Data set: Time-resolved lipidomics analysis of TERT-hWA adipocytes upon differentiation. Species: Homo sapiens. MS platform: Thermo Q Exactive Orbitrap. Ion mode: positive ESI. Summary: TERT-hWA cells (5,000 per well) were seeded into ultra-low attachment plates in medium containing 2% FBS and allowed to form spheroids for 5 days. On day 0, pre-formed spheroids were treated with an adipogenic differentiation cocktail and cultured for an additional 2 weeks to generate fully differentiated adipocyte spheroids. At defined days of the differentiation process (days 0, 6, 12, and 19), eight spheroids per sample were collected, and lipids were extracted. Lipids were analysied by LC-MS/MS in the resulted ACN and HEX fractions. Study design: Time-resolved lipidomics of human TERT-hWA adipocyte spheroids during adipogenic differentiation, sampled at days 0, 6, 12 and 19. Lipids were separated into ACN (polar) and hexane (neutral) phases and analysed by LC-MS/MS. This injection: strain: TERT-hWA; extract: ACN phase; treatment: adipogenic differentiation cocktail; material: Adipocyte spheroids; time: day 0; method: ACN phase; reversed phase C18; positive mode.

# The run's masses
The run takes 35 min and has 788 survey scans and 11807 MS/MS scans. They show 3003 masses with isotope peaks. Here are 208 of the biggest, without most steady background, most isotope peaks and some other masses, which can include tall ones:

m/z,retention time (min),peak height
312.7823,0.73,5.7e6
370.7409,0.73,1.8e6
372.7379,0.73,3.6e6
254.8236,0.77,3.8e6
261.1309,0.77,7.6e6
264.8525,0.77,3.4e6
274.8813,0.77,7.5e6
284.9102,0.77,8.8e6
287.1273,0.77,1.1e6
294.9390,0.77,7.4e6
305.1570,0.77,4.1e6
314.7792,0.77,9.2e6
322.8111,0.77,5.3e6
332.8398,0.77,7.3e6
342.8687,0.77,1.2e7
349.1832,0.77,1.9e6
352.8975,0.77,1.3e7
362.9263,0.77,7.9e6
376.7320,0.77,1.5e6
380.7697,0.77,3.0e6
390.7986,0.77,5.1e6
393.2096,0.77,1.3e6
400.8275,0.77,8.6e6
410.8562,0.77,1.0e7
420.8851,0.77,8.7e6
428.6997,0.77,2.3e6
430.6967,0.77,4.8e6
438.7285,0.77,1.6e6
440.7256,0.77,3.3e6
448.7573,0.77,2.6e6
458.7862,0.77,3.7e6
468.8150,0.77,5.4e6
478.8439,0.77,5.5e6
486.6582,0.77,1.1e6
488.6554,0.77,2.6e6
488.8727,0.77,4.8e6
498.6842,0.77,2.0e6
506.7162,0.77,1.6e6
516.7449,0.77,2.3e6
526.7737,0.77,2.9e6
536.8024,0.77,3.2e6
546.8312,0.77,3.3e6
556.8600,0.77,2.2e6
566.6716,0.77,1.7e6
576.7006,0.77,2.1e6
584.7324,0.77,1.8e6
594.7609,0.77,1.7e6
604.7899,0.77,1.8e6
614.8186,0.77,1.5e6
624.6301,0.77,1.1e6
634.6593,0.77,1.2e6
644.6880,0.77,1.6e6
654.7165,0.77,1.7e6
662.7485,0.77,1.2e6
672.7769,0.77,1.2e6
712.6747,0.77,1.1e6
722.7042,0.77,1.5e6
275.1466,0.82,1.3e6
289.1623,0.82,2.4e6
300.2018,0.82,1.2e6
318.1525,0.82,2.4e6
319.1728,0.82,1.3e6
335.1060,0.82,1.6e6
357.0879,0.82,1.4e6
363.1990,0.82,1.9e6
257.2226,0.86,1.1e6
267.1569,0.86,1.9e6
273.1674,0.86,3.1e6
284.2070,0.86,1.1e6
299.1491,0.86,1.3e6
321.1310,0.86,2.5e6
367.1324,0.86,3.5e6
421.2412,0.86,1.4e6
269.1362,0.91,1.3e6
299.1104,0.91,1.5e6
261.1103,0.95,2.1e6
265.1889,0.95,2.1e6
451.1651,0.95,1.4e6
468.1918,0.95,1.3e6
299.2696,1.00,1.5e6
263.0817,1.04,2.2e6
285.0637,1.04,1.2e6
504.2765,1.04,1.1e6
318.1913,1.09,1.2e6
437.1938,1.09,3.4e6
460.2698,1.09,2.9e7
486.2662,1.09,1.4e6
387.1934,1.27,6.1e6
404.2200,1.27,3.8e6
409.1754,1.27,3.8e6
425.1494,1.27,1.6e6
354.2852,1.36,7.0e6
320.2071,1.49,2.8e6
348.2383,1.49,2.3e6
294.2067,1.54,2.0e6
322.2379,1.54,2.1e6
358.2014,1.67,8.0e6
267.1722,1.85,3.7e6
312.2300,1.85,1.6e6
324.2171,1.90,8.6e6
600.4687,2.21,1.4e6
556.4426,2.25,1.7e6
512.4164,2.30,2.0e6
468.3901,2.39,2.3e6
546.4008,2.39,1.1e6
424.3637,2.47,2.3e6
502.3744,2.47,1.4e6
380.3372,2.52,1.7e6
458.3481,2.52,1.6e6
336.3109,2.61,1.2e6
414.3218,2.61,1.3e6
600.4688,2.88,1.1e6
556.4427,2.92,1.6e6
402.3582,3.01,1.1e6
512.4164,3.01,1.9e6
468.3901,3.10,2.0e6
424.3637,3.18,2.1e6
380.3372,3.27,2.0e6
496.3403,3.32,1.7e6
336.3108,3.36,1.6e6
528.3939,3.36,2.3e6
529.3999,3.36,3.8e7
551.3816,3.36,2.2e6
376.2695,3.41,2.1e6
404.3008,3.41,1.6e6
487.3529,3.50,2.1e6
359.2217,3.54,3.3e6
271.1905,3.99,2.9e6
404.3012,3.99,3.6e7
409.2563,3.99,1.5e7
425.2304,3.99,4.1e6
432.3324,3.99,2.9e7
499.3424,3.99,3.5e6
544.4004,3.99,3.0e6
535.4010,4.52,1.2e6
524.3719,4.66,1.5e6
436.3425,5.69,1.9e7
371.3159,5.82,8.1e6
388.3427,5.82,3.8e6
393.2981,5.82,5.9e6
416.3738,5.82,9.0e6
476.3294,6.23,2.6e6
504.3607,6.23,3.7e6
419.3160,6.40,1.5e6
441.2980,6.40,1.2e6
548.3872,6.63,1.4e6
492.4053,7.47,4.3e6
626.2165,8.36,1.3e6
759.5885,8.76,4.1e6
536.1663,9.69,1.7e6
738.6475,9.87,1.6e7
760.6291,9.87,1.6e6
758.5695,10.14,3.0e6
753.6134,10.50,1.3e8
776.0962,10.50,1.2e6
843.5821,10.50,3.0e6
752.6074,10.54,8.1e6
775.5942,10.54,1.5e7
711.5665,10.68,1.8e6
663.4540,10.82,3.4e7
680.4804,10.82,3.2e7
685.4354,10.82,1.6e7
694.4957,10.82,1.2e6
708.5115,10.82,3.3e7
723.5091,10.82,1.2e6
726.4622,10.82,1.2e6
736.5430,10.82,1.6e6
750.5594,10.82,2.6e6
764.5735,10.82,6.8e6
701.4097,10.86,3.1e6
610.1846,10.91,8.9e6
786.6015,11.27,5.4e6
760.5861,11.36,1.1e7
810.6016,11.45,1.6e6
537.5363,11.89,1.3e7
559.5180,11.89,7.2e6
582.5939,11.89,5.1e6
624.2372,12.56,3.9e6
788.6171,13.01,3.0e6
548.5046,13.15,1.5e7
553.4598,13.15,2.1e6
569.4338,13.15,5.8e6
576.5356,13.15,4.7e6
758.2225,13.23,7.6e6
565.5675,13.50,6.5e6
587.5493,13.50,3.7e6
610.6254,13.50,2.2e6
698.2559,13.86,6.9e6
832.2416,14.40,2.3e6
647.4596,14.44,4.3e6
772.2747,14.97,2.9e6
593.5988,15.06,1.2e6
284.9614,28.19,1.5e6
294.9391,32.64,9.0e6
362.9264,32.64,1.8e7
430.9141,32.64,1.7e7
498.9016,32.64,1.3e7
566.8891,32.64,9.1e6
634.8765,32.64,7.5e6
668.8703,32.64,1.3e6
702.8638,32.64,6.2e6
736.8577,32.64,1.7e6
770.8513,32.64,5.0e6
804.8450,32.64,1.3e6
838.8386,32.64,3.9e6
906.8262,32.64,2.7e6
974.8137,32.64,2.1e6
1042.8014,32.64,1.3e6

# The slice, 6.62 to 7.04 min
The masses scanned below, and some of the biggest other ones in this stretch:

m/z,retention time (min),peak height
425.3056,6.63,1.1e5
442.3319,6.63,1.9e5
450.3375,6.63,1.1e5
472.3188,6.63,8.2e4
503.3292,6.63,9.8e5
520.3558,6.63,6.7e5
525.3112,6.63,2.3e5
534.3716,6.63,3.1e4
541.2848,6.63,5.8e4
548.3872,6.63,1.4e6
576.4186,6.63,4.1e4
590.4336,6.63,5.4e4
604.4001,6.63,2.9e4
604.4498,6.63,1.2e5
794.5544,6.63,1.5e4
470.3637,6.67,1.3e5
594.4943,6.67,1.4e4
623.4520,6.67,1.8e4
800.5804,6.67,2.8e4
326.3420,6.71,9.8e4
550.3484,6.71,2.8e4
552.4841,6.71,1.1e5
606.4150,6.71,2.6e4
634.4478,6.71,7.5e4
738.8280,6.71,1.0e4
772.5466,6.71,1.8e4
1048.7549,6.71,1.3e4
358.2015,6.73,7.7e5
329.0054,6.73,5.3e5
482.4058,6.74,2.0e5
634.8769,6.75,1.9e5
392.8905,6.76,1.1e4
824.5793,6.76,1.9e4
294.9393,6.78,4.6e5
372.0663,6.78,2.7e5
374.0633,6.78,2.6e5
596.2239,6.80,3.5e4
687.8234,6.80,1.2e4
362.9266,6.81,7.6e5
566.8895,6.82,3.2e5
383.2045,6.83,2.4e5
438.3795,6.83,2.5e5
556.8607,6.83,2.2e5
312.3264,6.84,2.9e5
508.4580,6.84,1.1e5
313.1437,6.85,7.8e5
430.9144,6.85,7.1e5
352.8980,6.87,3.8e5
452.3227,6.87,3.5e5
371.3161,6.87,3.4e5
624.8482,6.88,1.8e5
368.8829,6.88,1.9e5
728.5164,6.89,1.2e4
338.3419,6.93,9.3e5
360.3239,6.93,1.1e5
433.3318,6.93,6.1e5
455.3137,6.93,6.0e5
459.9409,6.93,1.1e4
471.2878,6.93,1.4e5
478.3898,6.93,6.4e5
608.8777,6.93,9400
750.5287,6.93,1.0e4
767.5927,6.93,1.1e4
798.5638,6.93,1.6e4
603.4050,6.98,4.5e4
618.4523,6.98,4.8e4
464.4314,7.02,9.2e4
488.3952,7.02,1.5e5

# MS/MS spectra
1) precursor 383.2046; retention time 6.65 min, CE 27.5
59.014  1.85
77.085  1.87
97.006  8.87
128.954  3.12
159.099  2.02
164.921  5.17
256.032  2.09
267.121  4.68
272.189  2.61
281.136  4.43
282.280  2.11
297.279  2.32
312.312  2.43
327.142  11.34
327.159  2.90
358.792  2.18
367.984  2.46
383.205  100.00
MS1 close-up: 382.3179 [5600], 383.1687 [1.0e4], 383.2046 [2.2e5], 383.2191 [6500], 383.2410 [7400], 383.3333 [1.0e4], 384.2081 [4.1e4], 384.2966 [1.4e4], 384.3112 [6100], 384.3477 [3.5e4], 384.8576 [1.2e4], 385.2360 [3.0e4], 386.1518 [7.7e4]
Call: Composition C18H32NaO7+; not identified further. A better scan would help confirm this.

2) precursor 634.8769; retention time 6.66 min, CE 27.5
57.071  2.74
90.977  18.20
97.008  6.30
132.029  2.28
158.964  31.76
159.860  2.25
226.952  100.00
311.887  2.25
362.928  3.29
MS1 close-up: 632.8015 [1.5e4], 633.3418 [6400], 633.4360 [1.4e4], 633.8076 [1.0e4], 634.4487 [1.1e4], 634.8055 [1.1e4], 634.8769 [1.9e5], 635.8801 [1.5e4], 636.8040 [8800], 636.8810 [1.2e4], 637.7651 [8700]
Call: Reads as salt cluster ion. Estimated probability 0.80.

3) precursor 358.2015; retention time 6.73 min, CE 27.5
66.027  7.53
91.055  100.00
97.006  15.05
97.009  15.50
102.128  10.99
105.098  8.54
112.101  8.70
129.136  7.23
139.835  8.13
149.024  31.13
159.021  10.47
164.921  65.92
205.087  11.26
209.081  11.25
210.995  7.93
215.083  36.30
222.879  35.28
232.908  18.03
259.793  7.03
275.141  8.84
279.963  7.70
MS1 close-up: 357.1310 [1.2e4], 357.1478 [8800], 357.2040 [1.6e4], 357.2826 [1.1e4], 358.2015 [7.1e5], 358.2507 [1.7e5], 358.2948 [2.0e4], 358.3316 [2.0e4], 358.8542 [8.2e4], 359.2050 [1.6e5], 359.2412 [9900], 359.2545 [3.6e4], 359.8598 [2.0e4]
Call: Tentative composition C21H28NO4+. A better scan would help confirm this. Much of the strong signal is not assigned to this ion.

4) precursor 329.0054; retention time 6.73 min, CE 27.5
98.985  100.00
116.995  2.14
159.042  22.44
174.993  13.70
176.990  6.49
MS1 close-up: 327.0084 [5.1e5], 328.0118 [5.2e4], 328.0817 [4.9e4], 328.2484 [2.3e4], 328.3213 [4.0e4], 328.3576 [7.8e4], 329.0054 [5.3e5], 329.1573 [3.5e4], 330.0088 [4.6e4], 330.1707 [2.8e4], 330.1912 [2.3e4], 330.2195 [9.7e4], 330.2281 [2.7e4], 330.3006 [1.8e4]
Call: Tentative composition C9H19Cl3O4P+. The selected precursor is its M+2 isotope peak.

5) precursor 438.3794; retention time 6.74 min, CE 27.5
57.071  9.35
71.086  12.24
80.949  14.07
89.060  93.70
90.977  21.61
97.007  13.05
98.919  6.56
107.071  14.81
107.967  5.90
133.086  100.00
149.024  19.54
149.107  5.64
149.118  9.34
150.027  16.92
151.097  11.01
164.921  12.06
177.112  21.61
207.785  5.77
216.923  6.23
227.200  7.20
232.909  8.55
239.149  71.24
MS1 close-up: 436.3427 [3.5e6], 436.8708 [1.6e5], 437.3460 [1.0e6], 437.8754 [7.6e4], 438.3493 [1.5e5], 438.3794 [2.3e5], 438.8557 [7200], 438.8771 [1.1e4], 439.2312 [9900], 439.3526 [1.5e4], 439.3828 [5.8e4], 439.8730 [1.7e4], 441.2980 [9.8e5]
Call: Likely formula C23H48O6 ([M+NH4]+, ion C23H52NO6+). Estimated probability 0.85.
Peak formulas, by exact mass: 57.071 = C4H9+; 71.086 = C5H11+; 107.071 = C4H11O3+; 149.118 = C7H17O3+; 151.097 = C6H15O4+; 227.200 = C14H27O2+; 239.149 = C10H23O6+
Chance of each structure for C23H48O6 [M+NH4]+: 2-[2-[2-[2-(2-tridecoxyethoxy)ethoxy]ethoxy]ethoxy]ethanol, CCCCCCCCCCCCCOCCOCCOCCOCCOCCO, p=13%; CCCCCCCCCCCC(C)OCCOCCOCCOCCOCCO (in silico), p=8%; CCCCCCCC(CCCCC)OCCOCCOCCOCCOCCO, p=3%; other, p=76%

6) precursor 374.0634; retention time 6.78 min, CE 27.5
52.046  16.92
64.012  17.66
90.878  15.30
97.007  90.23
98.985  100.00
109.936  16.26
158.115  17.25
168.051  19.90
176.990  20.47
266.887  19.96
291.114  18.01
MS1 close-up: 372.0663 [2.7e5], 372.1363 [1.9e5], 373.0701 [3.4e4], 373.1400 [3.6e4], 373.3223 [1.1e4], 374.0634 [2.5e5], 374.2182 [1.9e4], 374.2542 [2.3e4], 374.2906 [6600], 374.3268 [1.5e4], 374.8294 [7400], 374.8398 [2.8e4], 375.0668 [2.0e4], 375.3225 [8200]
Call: Reads as inorganic or metal-containing ion. A better scan would help confirm this. Estimated probability 0.78.

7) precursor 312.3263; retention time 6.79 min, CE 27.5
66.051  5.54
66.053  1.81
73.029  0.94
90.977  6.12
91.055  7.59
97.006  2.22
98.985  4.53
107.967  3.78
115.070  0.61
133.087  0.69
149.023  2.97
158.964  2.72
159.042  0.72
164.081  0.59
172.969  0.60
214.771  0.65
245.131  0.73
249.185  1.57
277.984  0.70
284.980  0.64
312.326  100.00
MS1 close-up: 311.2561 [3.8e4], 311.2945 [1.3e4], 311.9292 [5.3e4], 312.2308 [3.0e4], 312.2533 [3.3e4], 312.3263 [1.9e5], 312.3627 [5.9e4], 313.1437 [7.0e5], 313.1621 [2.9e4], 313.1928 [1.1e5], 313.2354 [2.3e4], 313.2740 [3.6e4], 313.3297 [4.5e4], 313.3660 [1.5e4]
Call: Tentative composition C20H42NO+. A better scan would help confirm this. The spectrum may be mixed.

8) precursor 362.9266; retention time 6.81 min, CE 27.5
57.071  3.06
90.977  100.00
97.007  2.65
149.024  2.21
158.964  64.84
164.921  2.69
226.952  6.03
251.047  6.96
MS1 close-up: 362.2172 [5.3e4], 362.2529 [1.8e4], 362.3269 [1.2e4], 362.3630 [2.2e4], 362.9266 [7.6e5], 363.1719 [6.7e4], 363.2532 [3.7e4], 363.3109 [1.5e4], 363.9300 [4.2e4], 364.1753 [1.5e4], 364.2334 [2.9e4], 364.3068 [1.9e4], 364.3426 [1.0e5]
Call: Reads as salt cluster ion. Estimated probability 0.94.

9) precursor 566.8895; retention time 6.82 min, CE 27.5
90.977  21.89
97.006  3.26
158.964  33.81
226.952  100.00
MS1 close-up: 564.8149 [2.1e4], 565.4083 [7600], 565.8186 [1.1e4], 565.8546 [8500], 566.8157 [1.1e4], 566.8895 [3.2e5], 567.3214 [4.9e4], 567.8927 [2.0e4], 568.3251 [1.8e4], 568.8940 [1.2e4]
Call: Reads as salt cluster ion. Estimated probability 0.80.

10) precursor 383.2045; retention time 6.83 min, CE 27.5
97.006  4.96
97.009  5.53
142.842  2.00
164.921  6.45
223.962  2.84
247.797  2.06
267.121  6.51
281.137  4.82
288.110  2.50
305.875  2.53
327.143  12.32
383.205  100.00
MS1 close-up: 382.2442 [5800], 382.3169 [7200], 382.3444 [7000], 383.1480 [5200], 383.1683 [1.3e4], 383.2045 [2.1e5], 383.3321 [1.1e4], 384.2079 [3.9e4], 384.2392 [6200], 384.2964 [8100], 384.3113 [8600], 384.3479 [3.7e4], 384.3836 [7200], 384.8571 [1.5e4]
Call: Tentatively Tributyl citrate, CCCCOC(=O)CC(O)(CC(=O)OCCCC)C(=O)OCCCC (C18H32O7, [M+Na]+). Estimated probability 0.63. Likely class: Carboxylic acids and derivatives. A better scan would help confirm this.
Peak formulas, by exact mass: 267.121 = C12H20NaO5+; 281.137 = C13H22NaO5+; 327.143 = C14H24NaO7+ (C4H8 lost); 383.205 = C18H32NaO7+ precursor
Chance of each structure for C18H32O7 [M+Na]+: Tributyl citrate, CCCCOC(=O)CC(O)(CC(=O)OCCCC)C(=O)OCCCC, p=63%; tris(2-methylpropyl) 2-hydroxypropane-1,2,3-tricarboxylate, CC(C)COC(=O)CC(O)(CC(=O)OCC(C)C)C(=O)OCC(C)C, p=14%; other, p=23%

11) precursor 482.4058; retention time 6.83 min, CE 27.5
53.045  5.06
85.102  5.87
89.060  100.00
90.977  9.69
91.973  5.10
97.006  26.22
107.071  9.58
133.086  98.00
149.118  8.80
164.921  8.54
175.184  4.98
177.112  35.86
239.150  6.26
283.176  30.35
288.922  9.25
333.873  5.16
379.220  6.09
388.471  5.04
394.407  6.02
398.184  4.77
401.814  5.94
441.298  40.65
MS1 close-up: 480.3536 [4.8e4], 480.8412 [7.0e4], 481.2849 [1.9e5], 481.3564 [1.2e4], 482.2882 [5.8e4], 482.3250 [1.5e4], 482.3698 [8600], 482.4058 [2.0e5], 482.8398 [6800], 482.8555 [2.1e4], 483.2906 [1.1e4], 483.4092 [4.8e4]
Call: Likely formula C25H52O7 ([M+NH4]+, ion C25H56NO7+). Estimated probability 0.87. Likely class: Organooxygen compounds.
Peak formulas, by exact mass: 85.102 = C6H13+; 107.071 = C4H11O3+; 149.118 = C7H17O3+; 239.150 = C10H23O6+; 283.176 = C12H27O7+
Chance of each structure for C25H52O7 [M+NH4]+: CCCCCCCCCCCCCOCCOCCOCCOCCOCCOCCO, p=27%; CCCCCCCCCCCC(C)OCCOCCOCCOCCOCCOCCO (in silico), p=8%; other, p=65%

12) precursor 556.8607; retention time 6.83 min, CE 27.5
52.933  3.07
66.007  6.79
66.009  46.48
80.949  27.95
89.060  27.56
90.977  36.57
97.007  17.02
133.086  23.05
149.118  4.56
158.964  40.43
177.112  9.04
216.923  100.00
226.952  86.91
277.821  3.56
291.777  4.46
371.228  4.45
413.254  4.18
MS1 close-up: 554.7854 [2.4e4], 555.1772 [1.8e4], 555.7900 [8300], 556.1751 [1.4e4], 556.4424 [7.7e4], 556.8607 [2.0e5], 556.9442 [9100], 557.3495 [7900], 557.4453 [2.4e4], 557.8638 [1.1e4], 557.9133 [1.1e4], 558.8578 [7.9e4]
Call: Reads as inorganic or metal-containing ion. Estimated probability 0.80.

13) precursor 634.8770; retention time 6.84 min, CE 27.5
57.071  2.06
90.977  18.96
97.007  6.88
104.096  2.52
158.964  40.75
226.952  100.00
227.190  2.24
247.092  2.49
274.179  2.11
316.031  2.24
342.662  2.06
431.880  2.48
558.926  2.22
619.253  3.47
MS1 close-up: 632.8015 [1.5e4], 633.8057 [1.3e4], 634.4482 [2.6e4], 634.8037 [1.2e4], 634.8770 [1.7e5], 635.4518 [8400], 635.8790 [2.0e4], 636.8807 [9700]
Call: Reads as salt cluster ion. Estimated probability 0.80.

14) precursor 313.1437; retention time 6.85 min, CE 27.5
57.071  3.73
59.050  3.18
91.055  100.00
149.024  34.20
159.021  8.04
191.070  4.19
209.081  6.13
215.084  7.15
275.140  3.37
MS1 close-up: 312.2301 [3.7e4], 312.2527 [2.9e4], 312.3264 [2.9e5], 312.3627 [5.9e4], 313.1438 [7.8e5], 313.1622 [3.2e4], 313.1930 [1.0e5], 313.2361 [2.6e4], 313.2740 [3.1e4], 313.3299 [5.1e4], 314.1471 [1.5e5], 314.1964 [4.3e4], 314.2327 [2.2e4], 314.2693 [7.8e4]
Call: Likely Benzyl butyl phthalate, CCCCOC(=O)c1ccccc1C(=O)OCc1ccccc1 or a close isomer (C19H20O4, [M+H]+). Estimated probability 0.83.
Peak formulas, by exact mass: 91.055 = C7H7+; 149.024 = C8H5O3+; 191.070 = C11H11O3+; 209.081 = C11H13O4+

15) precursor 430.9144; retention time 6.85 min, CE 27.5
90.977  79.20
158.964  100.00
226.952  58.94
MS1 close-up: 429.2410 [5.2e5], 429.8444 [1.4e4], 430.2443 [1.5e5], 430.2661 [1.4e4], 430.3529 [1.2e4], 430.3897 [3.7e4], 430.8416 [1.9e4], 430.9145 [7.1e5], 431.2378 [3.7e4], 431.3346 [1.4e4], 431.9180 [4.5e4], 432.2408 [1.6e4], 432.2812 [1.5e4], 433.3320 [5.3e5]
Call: Reads as salt cluster ion. Estimated probability 0.84.

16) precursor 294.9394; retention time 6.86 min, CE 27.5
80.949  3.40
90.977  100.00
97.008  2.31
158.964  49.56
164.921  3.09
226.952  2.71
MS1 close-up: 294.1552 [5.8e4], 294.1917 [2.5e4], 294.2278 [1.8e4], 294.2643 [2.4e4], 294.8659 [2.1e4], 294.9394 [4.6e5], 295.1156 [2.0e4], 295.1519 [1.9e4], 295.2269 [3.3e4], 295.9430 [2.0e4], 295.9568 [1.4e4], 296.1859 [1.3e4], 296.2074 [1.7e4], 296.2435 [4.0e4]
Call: Reads as salt cluster ion. Estimated probability 0.80.

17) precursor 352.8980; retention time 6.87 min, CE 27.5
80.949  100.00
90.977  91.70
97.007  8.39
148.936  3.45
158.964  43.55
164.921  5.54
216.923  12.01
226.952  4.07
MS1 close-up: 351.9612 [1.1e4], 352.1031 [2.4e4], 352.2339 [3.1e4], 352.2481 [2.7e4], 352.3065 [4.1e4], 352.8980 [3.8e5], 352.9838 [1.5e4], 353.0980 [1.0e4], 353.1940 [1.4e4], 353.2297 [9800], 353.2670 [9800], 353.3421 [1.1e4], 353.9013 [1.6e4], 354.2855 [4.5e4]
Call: Reads as inorganic or metal-containing ion. Estimated probability 0.80.

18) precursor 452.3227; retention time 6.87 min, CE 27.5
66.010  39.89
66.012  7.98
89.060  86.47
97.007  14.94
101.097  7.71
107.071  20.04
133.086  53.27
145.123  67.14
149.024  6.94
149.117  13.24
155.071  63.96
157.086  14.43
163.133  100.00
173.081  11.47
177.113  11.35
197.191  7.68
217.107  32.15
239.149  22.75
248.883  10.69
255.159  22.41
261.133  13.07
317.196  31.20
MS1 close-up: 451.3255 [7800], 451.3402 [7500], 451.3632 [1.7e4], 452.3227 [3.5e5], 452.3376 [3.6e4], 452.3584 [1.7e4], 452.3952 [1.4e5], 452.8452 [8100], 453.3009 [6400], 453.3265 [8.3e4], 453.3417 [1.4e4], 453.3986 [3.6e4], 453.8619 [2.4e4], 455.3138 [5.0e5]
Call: Likely Bis[2-(2-butoxyethoxy)ethyl] hexandioate, CCCCOCCOCCOC(=O)CCCCC(=O)OCCOCCOCCCC (C22H42O8, [M+NH4]+). Estimated probability 0.71.
Peak formulas, by exact mass: 66.010 = C4H2O+•; 89.060 = C4H9O2+; 101.097 = C6H13O+ (piece *CCOCCCC); 107.071 = C4H11O3+; 133.086 = C6H13O3+; 145.123 = C8H17O2+ (piece *CCOCCOCCCC); 149.024 = C8H5O3+; 149.117 = C7H17O3+; 155.071 = C8H11O3+; 157.086 = C8H13O3+; 163.133 = C8H19O3+ (piece *OCCOCCOCCCC); 173.081 = C8H13O4+; 177.113 = C8H17O4+; 197.191 = C13H25O+; 217.107 = C10H17O5+; 239.149 = C10H23O6+
Chance of each structure for C22H42O8 [M+NH4]+: Bis[2-(2-butoxyethoxy)ethyl] hexandioate, CCCCOCCOCCOC(=O)CCCCC(=O)OCCOCCOCCCC, p=71%; other, p=29%

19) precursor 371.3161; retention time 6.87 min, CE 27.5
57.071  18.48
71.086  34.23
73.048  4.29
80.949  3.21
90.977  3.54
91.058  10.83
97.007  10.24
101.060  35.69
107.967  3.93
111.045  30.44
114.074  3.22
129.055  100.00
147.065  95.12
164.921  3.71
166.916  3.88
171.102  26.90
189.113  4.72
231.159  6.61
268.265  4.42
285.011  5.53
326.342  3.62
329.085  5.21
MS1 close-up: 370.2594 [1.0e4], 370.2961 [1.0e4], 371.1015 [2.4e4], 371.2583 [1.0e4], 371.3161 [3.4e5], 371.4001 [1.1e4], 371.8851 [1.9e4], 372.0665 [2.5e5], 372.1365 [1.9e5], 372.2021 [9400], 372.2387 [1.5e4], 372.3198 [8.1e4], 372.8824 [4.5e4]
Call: Tentatively Di(2-ethylhexyl) adipate, CCCCC(CC)COC(=O)CCCCC(=O)OCC(CC)CCCC (C22H42O4, [M+H]+). Estimated probability 0.66. Likely class: Fatty Acyls.
Peak formulas, by exact mass: 57.071 = C4H9+; 71.086 = C5H11+; 101.060 = C5H9O2+; 111.045 = C6H7O2+; 129.055 = C6H9O3+; 147.065 = C6H11O4+; 171.102 = C9H15O3+; 189.113 = C9H17O4+; 231.159 = C12H23O4+
Chance of each structure for C22H42O4 [M+H]+: Di(2-ethylhexyl) adipate, CCCCC(CC)COC(=O)CCCCC(=O)OCC(CC)CCCC, p=66%; Dioctyl adipate, CCCCCCCCOC(=O)CCCCC(=O)OCCCCCCCC, p=8%; other, p=26%

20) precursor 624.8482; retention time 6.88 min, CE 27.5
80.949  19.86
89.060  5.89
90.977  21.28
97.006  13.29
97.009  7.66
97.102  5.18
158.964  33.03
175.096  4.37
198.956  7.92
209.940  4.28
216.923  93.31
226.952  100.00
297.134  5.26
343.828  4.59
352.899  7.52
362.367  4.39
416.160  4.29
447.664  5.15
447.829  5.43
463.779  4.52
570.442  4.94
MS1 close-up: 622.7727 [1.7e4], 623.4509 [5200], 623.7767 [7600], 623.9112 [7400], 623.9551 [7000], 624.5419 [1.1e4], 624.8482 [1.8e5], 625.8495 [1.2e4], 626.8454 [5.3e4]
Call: Reads as inorganic or metal-containing ion. Estimated probability 0.80.

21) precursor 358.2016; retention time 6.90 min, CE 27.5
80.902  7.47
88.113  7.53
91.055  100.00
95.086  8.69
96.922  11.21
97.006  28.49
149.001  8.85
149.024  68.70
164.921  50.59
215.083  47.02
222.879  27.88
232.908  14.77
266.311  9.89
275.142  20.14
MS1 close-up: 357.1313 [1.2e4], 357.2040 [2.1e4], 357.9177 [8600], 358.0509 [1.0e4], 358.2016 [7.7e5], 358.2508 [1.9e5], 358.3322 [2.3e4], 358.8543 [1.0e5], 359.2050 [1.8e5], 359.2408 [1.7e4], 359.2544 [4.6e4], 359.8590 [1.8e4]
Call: Tentative composition C21H28NO4+. A better scan would help confirm this.

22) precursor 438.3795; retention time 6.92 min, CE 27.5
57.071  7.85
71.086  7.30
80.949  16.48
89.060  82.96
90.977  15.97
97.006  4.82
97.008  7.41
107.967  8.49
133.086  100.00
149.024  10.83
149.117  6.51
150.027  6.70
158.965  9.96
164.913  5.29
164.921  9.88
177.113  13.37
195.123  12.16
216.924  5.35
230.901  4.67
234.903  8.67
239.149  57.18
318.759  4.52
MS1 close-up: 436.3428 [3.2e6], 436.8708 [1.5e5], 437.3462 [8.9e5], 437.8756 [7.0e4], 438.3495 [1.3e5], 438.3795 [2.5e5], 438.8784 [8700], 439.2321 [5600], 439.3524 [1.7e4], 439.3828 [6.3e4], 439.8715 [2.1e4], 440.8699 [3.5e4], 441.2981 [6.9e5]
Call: Likely formula C23H48O6 ([M+NH4]+, ion C23H52NO6+). Estimated probability 0.89. Likely class: Organooxygen compounds.
Peak formulas, by exact mass: 57.071 = C4H9+; 71.086 = C5H11+; 149.117 = C7H17O3+; 195.123 = C8H19O5+; 239.149 = C10H23O6+

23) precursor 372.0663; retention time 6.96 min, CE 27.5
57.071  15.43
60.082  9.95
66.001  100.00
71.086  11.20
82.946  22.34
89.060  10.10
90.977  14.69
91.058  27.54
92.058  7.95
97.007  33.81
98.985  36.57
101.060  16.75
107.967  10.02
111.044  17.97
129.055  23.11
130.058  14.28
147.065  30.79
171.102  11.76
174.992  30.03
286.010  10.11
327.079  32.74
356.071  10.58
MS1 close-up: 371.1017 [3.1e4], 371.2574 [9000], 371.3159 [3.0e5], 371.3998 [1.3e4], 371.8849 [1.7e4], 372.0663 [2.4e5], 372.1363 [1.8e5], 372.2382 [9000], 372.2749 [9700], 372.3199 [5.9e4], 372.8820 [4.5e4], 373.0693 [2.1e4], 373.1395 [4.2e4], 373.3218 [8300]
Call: Fragments with one fitting formula: 171.102 C9H15O3+, 147.065 C6H11O4+, 129.055 C6H9O3+, 111.044 C6H7O2+, 101.060 C5H9O2+, 89.060 C4H9O2+. The spectrum may be mixed.

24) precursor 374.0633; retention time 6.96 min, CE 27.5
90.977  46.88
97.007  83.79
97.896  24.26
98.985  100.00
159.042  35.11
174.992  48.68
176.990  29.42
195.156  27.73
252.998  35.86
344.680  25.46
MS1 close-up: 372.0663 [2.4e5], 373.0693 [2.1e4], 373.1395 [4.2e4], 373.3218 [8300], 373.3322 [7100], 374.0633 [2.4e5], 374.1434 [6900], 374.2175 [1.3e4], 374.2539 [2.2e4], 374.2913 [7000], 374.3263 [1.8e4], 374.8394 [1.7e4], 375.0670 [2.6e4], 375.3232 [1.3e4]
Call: Reads as inorganic or metal-containing ion. A better scan would help confirm this. Estimated probability 0.78.

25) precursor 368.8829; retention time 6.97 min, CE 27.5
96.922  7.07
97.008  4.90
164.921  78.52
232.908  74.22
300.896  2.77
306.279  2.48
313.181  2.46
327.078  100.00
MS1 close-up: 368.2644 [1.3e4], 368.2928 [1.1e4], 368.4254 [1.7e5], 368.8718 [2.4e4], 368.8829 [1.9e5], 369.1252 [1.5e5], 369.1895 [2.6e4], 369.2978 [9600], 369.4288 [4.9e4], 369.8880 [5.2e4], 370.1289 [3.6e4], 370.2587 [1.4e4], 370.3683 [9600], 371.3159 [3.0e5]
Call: Reads as inorganic or metal-containing ion. Estimated probability 0.80. The spectrum may be mixed.

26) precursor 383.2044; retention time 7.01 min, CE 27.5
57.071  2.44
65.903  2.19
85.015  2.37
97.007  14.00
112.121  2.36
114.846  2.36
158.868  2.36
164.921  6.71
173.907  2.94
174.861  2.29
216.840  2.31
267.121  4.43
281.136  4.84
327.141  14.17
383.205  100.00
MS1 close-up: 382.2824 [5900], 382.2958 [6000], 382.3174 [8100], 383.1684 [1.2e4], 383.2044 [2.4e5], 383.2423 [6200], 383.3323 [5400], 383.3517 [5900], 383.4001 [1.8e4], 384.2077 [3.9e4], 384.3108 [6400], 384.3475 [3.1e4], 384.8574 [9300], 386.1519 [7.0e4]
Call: Composition C18H32NaO7+; not identified further. A better scan would help confirm this.

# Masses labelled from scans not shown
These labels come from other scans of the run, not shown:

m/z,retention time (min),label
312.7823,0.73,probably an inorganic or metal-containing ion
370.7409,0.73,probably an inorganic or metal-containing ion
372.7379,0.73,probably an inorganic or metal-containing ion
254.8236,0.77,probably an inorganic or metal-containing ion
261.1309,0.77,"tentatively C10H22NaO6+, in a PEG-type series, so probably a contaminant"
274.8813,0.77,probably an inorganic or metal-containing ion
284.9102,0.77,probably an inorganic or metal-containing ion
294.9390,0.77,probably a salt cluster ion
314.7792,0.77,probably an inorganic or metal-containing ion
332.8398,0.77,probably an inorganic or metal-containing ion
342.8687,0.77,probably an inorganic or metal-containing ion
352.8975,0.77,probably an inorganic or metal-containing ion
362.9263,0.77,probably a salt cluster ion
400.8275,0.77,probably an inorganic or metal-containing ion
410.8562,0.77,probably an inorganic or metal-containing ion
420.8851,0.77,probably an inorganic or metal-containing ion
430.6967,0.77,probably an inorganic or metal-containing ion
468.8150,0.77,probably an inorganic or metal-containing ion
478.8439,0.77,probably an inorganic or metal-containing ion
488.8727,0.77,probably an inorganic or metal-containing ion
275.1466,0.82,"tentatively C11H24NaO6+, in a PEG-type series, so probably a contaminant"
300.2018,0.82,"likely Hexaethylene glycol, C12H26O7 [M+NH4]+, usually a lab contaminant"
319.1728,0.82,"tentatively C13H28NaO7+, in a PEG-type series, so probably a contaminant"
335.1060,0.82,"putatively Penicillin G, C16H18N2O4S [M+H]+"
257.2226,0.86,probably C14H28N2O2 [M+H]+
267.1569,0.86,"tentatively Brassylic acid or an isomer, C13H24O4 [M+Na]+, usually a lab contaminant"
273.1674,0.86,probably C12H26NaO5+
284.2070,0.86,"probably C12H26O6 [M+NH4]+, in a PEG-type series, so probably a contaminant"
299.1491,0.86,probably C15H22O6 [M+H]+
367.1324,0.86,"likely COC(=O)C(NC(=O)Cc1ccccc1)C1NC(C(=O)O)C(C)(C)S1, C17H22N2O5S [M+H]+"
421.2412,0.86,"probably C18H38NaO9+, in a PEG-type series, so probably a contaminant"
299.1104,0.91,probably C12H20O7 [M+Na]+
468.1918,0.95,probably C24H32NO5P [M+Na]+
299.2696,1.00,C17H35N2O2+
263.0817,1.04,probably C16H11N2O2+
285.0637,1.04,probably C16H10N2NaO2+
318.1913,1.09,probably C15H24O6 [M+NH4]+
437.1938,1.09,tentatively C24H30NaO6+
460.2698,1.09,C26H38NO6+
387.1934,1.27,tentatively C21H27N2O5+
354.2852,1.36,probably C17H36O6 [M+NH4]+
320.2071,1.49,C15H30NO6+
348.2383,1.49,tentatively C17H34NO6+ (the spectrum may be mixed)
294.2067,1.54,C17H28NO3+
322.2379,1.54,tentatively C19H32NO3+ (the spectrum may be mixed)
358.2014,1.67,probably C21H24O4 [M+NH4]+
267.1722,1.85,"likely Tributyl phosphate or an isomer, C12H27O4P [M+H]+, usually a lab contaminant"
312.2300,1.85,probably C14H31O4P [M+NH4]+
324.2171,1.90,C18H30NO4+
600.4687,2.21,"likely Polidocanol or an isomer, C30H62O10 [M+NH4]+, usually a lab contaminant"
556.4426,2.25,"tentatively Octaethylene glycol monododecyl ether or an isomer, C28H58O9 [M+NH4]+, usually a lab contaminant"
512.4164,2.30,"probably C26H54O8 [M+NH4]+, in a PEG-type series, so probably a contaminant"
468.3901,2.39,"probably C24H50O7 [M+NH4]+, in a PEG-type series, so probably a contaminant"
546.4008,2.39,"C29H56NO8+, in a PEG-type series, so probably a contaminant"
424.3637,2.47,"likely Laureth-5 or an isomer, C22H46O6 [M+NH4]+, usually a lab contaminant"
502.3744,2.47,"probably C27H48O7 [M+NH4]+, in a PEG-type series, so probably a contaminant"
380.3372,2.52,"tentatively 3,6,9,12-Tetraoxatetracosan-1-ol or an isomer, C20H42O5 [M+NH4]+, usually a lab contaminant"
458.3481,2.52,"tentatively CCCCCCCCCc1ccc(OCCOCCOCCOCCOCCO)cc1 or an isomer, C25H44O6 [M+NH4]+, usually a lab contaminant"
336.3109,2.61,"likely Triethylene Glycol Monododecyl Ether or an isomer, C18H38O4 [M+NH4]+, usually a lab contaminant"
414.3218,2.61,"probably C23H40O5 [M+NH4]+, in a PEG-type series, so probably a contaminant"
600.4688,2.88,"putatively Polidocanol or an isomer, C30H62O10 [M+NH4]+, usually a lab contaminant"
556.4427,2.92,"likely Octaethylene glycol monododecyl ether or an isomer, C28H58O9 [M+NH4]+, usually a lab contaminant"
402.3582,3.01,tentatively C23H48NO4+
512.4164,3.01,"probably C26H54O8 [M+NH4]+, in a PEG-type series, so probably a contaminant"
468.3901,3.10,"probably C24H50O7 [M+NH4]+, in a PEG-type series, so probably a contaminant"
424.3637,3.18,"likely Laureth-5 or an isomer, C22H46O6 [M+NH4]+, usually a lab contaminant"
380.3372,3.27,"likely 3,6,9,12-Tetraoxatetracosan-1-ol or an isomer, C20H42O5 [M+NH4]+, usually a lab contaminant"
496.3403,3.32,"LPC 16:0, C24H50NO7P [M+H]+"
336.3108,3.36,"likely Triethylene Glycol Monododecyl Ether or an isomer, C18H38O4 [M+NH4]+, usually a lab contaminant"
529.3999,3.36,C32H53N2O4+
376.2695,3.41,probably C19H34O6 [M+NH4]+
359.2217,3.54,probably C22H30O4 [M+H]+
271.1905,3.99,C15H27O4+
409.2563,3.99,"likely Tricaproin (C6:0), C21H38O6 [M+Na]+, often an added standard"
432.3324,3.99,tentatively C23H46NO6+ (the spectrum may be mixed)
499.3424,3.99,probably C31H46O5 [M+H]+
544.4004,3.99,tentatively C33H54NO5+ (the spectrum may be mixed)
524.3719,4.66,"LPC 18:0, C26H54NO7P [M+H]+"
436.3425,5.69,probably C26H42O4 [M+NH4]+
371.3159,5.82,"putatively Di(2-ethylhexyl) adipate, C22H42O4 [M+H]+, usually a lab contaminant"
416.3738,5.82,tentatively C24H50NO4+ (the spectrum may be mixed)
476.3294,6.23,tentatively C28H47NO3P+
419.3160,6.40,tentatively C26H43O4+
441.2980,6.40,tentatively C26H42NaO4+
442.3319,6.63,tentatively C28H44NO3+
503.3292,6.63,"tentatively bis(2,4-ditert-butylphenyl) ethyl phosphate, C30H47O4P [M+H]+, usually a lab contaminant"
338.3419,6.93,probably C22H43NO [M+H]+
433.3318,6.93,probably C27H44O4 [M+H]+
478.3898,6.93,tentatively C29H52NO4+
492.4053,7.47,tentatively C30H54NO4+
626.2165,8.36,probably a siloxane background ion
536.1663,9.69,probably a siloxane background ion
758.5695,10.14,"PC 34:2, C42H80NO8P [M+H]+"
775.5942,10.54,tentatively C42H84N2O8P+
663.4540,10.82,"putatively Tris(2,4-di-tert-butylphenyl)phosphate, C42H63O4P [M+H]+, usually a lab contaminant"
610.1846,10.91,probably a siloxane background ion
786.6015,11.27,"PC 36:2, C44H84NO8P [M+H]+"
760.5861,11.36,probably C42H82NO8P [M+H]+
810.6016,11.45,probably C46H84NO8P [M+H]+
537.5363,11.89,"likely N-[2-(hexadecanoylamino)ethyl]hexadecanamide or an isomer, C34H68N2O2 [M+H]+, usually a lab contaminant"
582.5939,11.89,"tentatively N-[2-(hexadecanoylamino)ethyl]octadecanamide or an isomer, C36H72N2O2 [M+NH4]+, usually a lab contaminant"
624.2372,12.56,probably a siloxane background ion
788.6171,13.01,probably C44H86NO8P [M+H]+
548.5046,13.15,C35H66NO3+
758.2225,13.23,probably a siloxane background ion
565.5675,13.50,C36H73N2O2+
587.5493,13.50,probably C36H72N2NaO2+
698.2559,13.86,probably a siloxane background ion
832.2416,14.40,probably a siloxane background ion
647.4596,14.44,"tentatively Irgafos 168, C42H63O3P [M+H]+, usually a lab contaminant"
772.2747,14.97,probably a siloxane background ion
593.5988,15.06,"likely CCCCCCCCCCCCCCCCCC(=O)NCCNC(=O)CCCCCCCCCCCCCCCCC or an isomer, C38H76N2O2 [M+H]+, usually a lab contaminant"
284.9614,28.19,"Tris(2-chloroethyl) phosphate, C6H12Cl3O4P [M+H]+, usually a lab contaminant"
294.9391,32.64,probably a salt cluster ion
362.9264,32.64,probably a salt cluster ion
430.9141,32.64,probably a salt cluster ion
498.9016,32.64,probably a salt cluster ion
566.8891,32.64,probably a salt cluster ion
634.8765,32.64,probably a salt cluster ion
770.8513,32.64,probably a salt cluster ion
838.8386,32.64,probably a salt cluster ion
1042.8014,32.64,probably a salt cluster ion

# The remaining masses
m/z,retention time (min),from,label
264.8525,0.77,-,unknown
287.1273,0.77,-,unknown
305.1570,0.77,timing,"probably [M+Na]+ of the molecule that gives 300.2018 (likely Hexaethylene glycol), usually a lab contaminant"
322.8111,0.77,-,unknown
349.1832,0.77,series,"likely an ethoxylated polymer, in a series with steps of C2H4O"
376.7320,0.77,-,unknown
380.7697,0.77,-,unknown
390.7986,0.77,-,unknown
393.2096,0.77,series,"likely an ethoxylated polymer, in a series with steps of C2H4O"
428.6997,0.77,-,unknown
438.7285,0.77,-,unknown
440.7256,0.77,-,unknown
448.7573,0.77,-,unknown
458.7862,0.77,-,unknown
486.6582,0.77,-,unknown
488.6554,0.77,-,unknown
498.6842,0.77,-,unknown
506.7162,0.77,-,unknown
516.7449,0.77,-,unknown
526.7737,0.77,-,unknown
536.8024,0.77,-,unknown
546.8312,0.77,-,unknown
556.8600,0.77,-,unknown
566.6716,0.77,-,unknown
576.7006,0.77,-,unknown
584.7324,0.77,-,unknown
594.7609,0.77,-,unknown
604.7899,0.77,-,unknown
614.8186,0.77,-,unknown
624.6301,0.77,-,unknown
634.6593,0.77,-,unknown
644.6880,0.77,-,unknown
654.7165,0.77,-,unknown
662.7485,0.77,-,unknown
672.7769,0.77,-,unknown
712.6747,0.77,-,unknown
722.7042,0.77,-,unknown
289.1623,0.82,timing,"probably [M+Na]+ of the molecule that gives 284.2070 (C12H26O6), in a PEG-type series, so probably a contaminant"
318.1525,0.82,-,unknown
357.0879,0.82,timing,probably [M+Na]+ of the molecule that gives 335.1060 (putatively Penicillin G)
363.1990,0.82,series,"likely an ethoxylated polymer, in a series with steps of C2H4O"
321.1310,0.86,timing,"probably [M+K]+ of the molecule that gives 300.2018 (likely Hexaethylene glycol), usually a lab contaminant"
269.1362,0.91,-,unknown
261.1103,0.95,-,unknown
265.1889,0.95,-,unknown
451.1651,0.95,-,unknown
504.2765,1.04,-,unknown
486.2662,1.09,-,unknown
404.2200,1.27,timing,probably [M+NH4]+ of the molecule that gives 387.1934 (tentatively C21H26N2O5)
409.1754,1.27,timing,probably [M+Na]+ of the molecule that gives 387.1934 (tentatively C21H26N2O5)
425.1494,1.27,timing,probably [M+K]+ of the molecule that gives 387.1934 (tentatively C21H26N2O5)
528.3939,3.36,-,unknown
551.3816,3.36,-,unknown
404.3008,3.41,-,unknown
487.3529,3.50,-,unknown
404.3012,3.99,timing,"probably [M+NH4]+ of the molecule that gives 409.2563 (likely Tricaproin (C6:0)), often an added standard"
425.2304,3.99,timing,"probably [M+K]+ of the molecule that gives 409.2563 (likely Tricaproin (C6:0)), often an added standard"
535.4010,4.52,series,"likely an ethoxylated polymer, in a series with steps of C2H4O"
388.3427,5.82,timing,"probably [M+NH4]+ of the molecule that gives 371.3159 (putatively Di(2-ethylhexyl) adipate), usually a lab contaminant"
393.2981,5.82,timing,"probably [M+Na]+ of the molecule that gives 371.3159 (putatively Di(2-ethylhexyl) adipate), usually a lab contaminant"
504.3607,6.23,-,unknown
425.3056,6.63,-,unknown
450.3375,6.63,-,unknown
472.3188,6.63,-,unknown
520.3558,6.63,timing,"probably [M+NH4]+ of the molecule that gives 503.3292 (tentatively bis(2,4-ditert-butylphenyl) ethyl phosphate), usually a lab contaminant"
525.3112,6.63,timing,"probably [M+Na]+ of the molecule that gives 503.3292 (tentatively bis(2,4-ditert-butylphenyl) ethyl phosphate), usually a lab contaminant"
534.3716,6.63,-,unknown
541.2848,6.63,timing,"probably [M+K]+ of the molecule that gives 503.3292 (tentatively bis(2,4-ditert-butylphenyl) ethyl phosphate), usually a lab contaminant"
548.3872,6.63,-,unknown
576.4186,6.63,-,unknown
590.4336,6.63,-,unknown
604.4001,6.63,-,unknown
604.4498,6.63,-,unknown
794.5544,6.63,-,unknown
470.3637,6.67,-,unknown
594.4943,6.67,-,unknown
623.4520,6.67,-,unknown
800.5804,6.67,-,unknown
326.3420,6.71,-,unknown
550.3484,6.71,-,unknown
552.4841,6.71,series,"likely an ethoxylated polymer, in a series with steps of C2H4O"
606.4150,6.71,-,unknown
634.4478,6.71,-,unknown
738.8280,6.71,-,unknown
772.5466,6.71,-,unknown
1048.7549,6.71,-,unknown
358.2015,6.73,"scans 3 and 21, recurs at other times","tentatively C21H28NO4+ (the spectrum may be mixed) (perhaps background, or a peak's tail)"
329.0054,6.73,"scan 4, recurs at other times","perhaps an isotope peak of C9H19Cl3O4P+ (perhaps background, or a peak's tail)"
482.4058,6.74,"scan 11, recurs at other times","probably C25H52O7 [M+NH4]+ (perhaps background, or a peak's tail)"
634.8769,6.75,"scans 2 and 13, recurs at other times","probably a salt cluster ion (perhaps background, or a peak's tail)"
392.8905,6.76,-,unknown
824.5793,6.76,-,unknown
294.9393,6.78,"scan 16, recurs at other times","probably a salt cluster ion (perhaps background, or a peak's tail)"
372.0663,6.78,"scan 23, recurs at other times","unknown (perhaps background, or a peak's tail)"
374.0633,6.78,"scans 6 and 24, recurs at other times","probably an inorganic or metal-containing ion (perhaps background, or a peak's tail)"
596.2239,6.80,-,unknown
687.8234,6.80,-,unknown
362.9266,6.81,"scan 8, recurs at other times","probably a salt cluster ion (perhaps background, or a peak's tail)"
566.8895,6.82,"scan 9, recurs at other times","probably a salt cluster ion (perhaps background, or a peak's tail)"
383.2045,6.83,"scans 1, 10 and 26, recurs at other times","tentatively Tributyl citrate, C18H32O7 [M+Na]+, usually a lab contaminant (perhaps background, or a peak's tail)"
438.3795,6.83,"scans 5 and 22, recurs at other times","probably C23H48O6 [M+NH4]+ (perhaps background, or a peak's tail)"
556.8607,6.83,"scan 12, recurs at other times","probably an inorganic or metal-containing ion (perhaps background, or a peak's tail)"
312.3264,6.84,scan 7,tentatively C20H42NO+ (the spectrum may be mixed)
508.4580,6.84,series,"likely an ethoxylated polymer, in a series with steps of C2H4O"
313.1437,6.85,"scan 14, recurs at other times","likely Benzyl butyl phthalate or an isomer, C19H20O4 [M+H]+, usually a lab contaminant (perhaps background, or a peak's tail)"
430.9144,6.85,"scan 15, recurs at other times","probably a salt cluster ion (perhaps background, or a peak's tail)"
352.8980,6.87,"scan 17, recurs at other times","probably an inorganic or metal-containing ion (perhaps background, or a peak's tail)"
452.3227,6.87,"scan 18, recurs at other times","likely Bis[2-(2-butoxyethoxy)ethyl] hexandioate, C22H42O8 [M+NH4]+, usually a lab contaminant (perhaps background, or a peak's tail)"
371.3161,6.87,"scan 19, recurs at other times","tentatively Di(2-ethylhexyl) adipate, C22H42O4 [M+H]+, usually a lab contaminant (perhaps background, or a peak's tail)"
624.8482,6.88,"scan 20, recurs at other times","probably an inorganic or metal-containing ion (perhaps background, or a peak's tail)"
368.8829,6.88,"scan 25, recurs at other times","probably an inorganic or metal-containing ion (perhaps background, or a peak's tail)"
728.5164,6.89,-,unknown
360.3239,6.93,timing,probably [M+Na]+ of the molecule that gives 338.3419 (C22H43NO)
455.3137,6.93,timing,probably [M+Na]+ of the molecule that gives 433.3318 (C27H44O4)
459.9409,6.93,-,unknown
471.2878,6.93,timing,probably [M+K]+ of the molecule that gives 433.3318 (C27H44O4)
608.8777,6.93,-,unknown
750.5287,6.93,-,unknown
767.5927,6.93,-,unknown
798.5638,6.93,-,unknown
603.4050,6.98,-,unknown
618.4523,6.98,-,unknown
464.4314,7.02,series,"likely an ethoxylated polymer, in a series with steps of C2H4O"
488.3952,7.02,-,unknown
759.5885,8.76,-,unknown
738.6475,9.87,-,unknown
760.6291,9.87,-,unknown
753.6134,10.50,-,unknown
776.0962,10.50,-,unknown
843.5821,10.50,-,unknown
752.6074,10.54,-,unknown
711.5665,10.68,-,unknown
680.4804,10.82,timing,"probably [M+NH4]+ of the molecule that gives 663.4540 (putatively Tris(2,4-di-tert-butylphenyl)phosphate), usually a lab contaminant"
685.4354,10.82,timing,"probably [M+Na]+ of the molecule that gives 663.4540 (putatively Tris(2,4-di-tert-butylphenyl)phosphate), usually a lab contaminant"
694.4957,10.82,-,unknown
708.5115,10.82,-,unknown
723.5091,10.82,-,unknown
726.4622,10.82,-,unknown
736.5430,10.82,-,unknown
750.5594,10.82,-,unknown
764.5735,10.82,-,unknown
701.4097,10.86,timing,"probably [M+K]+ of the molecule that gives 663.4540 (putatively Tris(2,4-di-tert-butylphenyl)phosphate), usually a lab contaminant"
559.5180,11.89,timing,"probably [M+Na]+ of the molecule that gives 537.5363 (likely N-[2-(hexadecanoylamino)ethyl]hexadecanamide or an isomer), usually a lab contaminant"
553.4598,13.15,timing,probably [M+Na]+ of the molecule that gives 548.5046 (C35H62O3)
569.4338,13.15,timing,probably [M+K]+ of the molecule that gives 548.5046 (C35H62O3)
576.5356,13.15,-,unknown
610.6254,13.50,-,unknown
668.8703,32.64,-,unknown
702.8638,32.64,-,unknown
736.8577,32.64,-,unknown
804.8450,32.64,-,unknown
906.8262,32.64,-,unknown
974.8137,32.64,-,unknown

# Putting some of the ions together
- At 0.82 min, 2 masses probably come from one molecule, putatively Penicillin G (C16H18N2O4S): 335.1060 [M+H]+ and 357.0879 [M+Na]+.
- At 0.82 min, 3 masses probably come from one molecule, likely Hexaethylene glycol (C12H26O7), usually a lab contaminant: 300.2018 [M+NH4]+, 305.1570 [M+Na]+ and 321.1310 [M+K]+.
- At 0.86 min, 2 masses probably come from one molecule, C12H26O6, in a PEG-type series, so probably a contaminant: 284.2070 [M+NH4]+ and 289.1623 [M+Na]+.
- At 1.27 min, 4 masses probably come from one molecule, C21H26N2O5: 387.1934 [M+H]+, 409.1754 [M+Na]+, 404.2200 [M+NH4]+ and 425.1494 [M+K]+.
- At 3.99 min, 3 masses probably come from one molecule, likely Tricaproin (C6:0) (C21H38O6), often an added standard: 409.2563 [M+Na]+, 404.3012 [M+NH4]+ and 425.2304 [M+K]+.
- At 5.82 min, 3 masses probably come from one molecule, putatively Di(2-ethylhexyl) adipate (C22H42O4), usually a lab contaminant: 371.3159 [M+H]+, 393.2981 [M+Na]+ and 388.3427 [M+NH4]+.
- At 6.63 min, 4 masses probably come from one molecule, tentatively bis(2,4-ditert-butylphenyl) ethyl phosphate (C30H47O4P), usually a lab contaminant: 503.3292 [M+H]+, 525.3112 [M+Na]+, 520.3558 [M+NH4]+ and 541.2848 [M+K]+.
- At 6.93 min, 2 masses probably come from one molecule, C22H43NO: 338.3419 [M+H]+ and 360.3239 [M+Na]+.
- At 6.93 min, 3 masses probably come from one molecule, C27H44O4: 433.3318 [M+H]+, 455.3137 [M+Na]+ and 471.2878 [M+K]+.
- At 10.82 min, 4 masses probably come from one molecule, putatively Tris(2,4-di-tert-butylphenyl)phosphate (C42H63O4P), usually a lab contaminant: 663.4540 [M+H]+, 685.4354 [M+Na]+, 680.4804 [M+NH4]+ and 701.4097 [M+K]+.
- At 11.89 min, 2 masses probably come from one molecule, likely N-[2-(hexadecanoylamino)ethyl]hexadecanamide or an isomer (C34H68N2O2), usually a lab contaminant: 537.5363 [M+H]+ and 559.5180 [M+Na]+.
- At 13.15 min, 3 masses probably come from one molecule, C35H62O3: 548.5046 [M+NH4]+, 553.4598 [M+Na]+ and 569.4338 [M+K]+.